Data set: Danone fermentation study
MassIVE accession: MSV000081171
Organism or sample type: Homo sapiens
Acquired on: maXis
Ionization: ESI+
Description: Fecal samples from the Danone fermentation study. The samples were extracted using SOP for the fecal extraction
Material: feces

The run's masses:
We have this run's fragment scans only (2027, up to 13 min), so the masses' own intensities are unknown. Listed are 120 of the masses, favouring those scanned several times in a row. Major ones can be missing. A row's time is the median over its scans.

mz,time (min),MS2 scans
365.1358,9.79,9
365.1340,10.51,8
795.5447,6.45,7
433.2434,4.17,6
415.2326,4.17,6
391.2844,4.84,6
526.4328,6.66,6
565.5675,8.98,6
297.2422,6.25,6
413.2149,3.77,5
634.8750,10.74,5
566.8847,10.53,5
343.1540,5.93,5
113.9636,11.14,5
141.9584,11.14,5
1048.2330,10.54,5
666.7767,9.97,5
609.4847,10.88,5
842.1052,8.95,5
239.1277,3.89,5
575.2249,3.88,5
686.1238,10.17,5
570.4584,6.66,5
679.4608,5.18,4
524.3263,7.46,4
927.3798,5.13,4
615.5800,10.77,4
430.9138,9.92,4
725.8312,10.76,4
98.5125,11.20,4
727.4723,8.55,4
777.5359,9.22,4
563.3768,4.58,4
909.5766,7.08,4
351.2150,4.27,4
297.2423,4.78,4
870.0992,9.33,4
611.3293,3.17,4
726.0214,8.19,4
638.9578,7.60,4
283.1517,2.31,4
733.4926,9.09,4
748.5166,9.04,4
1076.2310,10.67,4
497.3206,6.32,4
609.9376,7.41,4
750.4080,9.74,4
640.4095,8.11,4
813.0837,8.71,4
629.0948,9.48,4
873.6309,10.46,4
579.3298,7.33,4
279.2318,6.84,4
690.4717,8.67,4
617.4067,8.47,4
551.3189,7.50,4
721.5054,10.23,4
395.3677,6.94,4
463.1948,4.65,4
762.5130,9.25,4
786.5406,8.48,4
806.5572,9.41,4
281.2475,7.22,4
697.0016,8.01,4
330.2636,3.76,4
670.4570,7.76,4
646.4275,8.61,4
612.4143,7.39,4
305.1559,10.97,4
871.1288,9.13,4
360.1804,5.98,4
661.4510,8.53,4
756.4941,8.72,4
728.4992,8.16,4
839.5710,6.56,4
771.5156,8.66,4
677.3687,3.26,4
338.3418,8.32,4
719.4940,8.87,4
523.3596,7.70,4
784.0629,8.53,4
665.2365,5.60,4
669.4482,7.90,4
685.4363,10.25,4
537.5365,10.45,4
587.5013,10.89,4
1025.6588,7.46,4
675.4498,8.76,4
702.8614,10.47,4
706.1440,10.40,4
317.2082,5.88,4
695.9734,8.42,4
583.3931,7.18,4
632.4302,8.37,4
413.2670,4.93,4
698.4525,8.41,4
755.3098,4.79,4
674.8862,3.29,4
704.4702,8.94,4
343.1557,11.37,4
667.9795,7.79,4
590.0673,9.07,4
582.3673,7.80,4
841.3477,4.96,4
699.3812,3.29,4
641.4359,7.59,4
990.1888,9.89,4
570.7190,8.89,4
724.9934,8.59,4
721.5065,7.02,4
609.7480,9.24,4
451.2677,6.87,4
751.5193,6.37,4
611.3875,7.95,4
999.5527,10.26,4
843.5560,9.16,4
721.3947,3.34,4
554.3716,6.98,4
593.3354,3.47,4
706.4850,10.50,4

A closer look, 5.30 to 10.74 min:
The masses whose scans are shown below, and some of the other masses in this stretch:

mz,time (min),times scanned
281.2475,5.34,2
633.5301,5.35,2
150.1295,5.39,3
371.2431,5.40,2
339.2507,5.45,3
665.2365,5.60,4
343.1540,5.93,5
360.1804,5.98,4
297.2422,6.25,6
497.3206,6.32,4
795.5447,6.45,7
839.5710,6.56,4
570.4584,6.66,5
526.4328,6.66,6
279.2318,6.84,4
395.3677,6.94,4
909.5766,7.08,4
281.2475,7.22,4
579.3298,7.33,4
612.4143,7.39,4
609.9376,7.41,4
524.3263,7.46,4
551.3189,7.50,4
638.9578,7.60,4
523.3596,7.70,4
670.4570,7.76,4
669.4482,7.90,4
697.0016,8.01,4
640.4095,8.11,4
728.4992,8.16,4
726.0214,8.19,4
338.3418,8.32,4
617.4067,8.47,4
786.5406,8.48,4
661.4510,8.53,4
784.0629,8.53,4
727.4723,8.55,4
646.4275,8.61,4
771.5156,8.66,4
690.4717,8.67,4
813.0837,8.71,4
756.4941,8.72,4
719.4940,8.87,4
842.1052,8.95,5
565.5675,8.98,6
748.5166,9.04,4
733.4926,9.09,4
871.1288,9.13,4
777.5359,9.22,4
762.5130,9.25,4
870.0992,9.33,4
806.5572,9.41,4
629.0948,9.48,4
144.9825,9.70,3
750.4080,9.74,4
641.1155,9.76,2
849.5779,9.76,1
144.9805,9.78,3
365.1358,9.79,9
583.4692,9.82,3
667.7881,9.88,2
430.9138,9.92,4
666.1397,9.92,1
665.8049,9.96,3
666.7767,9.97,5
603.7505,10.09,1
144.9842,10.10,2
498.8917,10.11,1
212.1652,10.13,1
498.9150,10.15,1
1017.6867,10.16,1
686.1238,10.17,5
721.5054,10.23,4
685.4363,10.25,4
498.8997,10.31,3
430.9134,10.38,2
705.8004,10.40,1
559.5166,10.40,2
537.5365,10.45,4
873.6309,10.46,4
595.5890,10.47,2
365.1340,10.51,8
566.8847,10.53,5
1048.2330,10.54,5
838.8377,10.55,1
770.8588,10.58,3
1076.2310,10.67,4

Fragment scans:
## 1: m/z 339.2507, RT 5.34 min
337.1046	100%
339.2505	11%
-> Ion formula probably C18H36NaO4+. This scan alone may not settle the call. Much of the strong signal is not assigned to this ion.

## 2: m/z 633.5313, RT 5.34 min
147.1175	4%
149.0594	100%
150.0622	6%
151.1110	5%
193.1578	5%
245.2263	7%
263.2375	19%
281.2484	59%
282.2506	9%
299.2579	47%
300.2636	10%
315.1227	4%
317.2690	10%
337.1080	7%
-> Ion formula probably C36H73O8+. Estimated probability 0.67.
Fragment ions:
- 147.1175 C11H15+
- 149.0594 C9H9O2+
- 151.1110 C10H15O+
- 193.1578 C13H21O+
- 245.2263 C18H29+
- 263.2375 C18H31O+
- 281.2484 C18H33O2+
- 299.2579 C18H35O3+
- 317.2690 C18H37O4+

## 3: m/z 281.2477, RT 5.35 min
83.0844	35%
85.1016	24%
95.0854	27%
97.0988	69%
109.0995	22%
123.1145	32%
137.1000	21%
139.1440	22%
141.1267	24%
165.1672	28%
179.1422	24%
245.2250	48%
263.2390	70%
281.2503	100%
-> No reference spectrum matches. Formula: undetermined. Small ions: 95.0854 C7H11+, 85.1016 C6H13+.

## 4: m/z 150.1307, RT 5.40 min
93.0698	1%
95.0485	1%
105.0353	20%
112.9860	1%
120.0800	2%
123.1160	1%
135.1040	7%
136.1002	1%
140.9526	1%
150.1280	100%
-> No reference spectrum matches. Formula: undetermined.

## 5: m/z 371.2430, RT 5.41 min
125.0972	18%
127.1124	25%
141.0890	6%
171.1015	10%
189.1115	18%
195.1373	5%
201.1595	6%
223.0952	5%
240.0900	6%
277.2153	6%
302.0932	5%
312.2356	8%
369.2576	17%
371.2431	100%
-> Ion formula probably C20H35O6+.

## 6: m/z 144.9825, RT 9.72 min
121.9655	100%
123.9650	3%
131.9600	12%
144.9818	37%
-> Likely inorganic or metal-containing ion. Estimated probability 0.80.

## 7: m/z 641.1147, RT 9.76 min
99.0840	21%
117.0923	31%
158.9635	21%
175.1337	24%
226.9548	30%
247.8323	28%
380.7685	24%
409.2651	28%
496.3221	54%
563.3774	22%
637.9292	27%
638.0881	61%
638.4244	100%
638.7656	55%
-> Ion formula probably C30H25O16+. This scan alone may not settle the call. Much of the strong signal is not assigned to this ion.

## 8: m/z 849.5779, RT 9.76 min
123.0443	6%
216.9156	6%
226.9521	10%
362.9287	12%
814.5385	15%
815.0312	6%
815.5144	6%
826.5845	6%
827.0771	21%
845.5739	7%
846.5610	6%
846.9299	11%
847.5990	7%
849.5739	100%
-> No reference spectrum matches. Formula: undetermined. Precursor loses H2O + NH3 to 814.5385. Small ions: 123.0443 C7H7O2+.

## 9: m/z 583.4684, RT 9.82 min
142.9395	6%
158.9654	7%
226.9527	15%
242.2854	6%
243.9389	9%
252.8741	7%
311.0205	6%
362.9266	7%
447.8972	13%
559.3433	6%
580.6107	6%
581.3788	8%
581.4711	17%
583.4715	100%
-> Ion formula probably C36H64NaO4+. Another ion of the same compound would help confirm this.

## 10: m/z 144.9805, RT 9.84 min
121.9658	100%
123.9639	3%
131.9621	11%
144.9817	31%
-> Likely inorganic or metal-containing ion. Estimated probability 0.80.

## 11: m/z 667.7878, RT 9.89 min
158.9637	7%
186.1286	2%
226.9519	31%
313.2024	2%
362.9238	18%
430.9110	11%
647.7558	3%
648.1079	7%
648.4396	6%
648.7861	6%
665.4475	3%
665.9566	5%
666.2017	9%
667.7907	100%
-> Likely inorganic or metal-containing ion. Estimated probability 0.80.

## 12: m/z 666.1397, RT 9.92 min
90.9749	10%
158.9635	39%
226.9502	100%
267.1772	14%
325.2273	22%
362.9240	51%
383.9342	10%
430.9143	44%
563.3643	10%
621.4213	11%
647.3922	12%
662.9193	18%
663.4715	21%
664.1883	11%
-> Likely inorganic or metal-containing ion. Estimated probability 0.80.

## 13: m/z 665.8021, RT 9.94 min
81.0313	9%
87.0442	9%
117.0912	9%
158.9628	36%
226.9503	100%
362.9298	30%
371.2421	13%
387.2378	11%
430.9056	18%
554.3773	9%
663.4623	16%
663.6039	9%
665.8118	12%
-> Likely inorganic or metal-containing ion. Estimated probability 0.80.

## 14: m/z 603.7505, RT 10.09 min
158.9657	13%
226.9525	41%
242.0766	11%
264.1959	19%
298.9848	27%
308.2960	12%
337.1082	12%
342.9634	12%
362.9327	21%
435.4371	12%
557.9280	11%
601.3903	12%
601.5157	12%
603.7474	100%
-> Likely inorganic or metal-containing ion. Estimated probability 0.65.

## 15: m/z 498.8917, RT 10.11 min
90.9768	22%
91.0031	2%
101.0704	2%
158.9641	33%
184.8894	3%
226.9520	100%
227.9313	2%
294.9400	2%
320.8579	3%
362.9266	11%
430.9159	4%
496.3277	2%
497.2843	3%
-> Likely inorganic or metal-containing ion. Estimated probability 0.80.

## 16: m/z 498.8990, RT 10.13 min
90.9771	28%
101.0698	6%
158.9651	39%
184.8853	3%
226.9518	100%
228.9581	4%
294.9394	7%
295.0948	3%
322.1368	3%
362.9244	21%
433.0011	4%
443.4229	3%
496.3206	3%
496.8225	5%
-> Likely salt cluster ion. Estimated probability 0.80.

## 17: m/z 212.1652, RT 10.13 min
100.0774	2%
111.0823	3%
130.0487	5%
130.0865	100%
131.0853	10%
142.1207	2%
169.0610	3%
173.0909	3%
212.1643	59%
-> Ion formula probably C12H22NO2+. Estimated probability 0.51.
Fragment ions:
- 130.0865 C6H12NO2+ loss of C6H10
- 131.0853 C10H11+
- 212.1643 C12H22NO2+ precursor
Structure candidates for C12H21NO2 [M+H]+, most likely first:
- N,N-bis(oxiran-2-ylmethyl)cyclohexanamine, C1CCC(N(CC2CO2)CC2CO2)CC1: 0.12
- none of these: 0.88

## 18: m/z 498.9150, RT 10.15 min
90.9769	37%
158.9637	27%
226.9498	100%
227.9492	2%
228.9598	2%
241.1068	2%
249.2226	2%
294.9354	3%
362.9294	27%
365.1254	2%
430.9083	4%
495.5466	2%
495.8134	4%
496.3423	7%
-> Likely inorganic or metal-containing ion. Estimated probability 0.80.

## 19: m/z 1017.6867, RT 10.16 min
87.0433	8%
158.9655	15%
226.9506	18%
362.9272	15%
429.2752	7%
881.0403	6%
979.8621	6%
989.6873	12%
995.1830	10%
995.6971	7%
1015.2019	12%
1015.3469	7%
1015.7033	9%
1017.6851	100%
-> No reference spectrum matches. Formula: undetermined. Precursor loses CO to 989.6873. Small ions: 87.0433 C4H7O2+.

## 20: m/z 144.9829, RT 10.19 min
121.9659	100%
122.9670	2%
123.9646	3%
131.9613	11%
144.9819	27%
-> Likely inorganic or metal-containing ion. Estimated probability 0.80.

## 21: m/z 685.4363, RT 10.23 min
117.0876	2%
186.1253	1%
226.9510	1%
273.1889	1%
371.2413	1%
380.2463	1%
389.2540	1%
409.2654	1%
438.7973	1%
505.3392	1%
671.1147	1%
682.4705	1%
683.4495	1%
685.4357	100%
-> Ion formula probably C42H63NaO4P+. Another ion of the same compound would help confirm this.

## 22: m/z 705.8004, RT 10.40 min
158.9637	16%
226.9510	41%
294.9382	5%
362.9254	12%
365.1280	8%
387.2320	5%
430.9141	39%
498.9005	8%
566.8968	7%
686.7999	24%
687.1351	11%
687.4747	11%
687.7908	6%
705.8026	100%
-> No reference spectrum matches. Formula: undetermined. Precursor loses H2O to 687.7908.

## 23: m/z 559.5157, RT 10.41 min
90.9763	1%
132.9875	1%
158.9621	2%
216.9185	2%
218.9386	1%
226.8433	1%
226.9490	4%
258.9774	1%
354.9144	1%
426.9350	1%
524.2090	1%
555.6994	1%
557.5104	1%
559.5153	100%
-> Composition C34H68N2NaO2+; not identified further. Another ion of the same compound would help confirm this.

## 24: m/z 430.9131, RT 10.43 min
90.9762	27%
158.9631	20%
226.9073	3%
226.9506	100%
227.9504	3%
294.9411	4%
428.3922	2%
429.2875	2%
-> Likely salt cluster ion. Estimated probability 0.80.

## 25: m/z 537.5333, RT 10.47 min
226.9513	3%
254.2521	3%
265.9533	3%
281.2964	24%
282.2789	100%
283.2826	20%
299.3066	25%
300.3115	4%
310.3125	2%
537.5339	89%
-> [M+H]+ of C34H68N2O2; a weak lead is N-[2-(hexadecanoylamino)ethyl]hexadecanamide, CCCCCCCCCCCCCCCC(=O)NCCNC(=O)CCCCCCCCCCCCCCC or something close to it. This scan alone may not settle the call. Estimated probability 0.70.
Fragment ions:
- 282.2789 C18H36NO+
- 299.3066 C18H39N2O+
- 537.5339 C34H69N2O2+ precursor

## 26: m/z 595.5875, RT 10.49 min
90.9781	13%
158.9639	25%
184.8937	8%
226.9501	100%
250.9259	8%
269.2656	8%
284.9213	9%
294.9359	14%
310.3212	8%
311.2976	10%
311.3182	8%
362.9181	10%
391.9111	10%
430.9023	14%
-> Likely inorganic or metal-containing ion. Estimated probability 0.65.

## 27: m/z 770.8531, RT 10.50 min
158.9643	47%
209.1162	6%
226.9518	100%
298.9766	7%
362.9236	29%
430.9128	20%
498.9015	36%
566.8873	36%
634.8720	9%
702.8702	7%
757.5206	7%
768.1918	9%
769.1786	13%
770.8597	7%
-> Likely salt cluster ion. Estimated probability 0.79.

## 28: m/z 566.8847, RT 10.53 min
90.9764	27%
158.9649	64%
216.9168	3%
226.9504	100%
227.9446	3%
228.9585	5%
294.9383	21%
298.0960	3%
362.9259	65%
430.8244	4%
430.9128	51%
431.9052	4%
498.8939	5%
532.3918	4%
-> Likely salt cluster ion. Estimated probability 0.80.

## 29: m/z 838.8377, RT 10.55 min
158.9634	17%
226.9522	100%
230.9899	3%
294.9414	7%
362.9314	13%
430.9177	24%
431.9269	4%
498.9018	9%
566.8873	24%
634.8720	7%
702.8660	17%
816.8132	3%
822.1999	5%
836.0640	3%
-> Likely salt cluster ion. Estimated probability 0.77.

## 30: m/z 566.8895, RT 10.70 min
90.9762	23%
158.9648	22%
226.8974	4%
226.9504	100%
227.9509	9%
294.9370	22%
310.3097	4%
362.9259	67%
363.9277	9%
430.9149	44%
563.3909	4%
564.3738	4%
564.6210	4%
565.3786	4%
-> Likely salt cluster ion. Estimated probability 0.80.

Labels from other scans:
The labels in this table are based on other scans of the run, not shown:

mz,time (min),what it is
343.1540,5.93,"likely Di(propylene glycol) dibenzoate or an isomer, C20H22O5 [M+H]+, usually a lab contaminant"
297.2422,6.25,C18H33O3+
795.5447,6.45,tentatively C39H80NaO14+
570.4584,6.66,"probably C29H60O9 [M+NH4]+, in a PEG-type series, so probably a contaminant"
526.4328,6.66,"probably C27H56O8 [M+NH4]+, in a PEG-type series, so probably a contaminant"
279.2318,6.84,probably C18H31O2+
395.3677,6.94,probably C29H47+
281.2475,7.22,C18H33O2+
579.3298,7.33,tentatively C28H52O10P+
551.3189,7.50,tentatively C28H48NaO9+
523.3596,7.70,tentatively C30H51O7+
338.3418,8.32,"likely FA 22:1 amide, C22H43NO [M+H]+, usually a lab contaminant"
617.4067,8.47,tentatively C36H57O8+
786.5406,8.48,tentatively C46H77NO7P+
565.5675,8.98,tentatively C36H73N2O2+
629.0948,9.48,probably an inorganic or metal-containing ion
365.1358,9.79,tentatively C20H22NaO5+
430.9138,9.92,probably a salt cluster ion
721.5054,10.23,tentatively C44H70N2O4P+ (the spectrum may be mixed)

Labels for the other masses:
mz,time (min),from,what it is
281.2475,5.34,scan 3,no label
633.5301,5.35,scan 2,tentatively C36H73O8+
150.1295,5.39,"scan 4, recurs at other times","no label (perhaps background, or a peak's tail)"
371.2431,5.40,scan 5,tentatively C20H35O6+
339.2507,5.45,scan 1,tentatively C18H36NaO4+ (the spectrum may be mixed)
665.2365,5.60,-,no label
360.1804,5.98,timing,"probably [M+NH4]+ of the molecule that gives 343.1540 (likely Di(propylene glycol) dibenzoate or an isomer), usually a lab contaminant"
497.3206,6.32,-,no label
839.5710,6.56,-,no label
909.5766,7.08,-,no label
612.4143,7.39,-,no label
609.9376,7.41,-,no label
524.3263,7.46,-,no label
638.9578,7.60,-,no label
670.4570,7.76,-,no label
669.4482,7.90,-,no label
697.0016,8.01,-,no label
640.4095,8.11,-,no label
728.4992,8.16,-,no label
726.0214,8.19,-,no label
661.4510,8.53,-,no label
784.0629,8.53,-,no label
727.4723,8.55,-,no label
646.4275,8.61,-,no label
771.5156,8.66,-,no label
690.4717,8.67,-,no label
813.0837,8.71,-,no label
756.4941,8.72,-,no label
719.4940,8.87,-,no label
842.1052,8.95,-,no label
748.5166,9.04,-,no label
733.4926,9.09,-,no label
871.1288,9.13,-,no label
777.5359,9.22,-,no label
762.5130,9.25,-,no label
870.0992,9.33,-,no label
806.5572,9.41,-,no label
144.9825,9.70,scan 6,probably an inorganic or metal-containing ion
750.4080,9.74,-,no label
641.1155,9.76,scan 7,tentatively C30H25O16+ (the spectrum may be mixed)
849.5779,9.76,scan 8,no label
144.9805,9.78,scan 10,probably an inorganic or metal-containing ion
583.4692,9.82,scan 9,tentatively C36H64NaO4+
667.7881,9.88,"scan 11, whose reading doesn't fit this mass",no label
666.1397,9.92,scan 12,probably an inorganic or metal-containing ion
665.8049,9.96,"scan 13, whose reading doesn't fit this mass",no label
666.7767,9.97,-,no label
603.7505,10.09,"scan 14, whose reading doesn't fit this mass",no label
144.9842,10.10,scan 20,probably an inorganic or metal-containing ion
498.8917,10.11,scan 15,probably an inorganic or metal-containing ion
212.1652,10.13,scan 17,tentatively C12H22NO2+
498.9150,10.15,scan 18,probably an inorganic or metal-containing ion
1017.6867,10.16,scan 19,no label
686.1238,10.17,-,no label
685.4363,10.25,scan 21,tentatively C42H63NaO4P+
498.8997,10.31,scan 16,probably a salt cluster ion
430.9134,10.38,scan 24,probably a salt cluster ion
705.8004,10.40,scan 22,no label
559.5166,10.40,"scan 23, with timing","probably [M+Na]+ of the molecule that gives 537.5365 (tentatively N-[2-(hexadecanoylamino)ethyl]hexadecanamide or an isomer), usually a lab contaminant"
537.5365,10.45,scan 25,"tentatively N-[2-(hexadecanoylamino)ethyl]hexadecanamide or an isomer, C34H68N2O2 [M+H]+, usually a lab contaminant"
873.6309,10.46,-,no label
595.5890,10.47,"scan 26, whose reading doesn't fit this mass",no label
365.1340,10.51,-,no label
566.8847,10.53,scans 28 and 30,probably a salt cluster ion
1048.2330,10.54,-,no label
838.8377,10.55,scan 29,probably a salt cluster ion
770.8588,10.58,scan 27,probably a salt cluster ion
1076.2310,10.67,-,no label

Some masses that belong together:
- At 5.93 min, 2 masses probably come from one molecule, likely Di(propylene glycol) dibenzoate or an isomer (C20H22O5), usually a lab contaminant: 343.1540 [M+H]+ and 360.1804 [M+NH4]+.
- At 10.45 min, 2 masses probably come from one molecule, tentatively N-[2-(hexadecanoylamino)ethyl]hexadecanamide or an isomer (C34H68N2O2), usually a lab contaminant: 537.5365 [M+H]+ and 559.5166 [M+Na]+.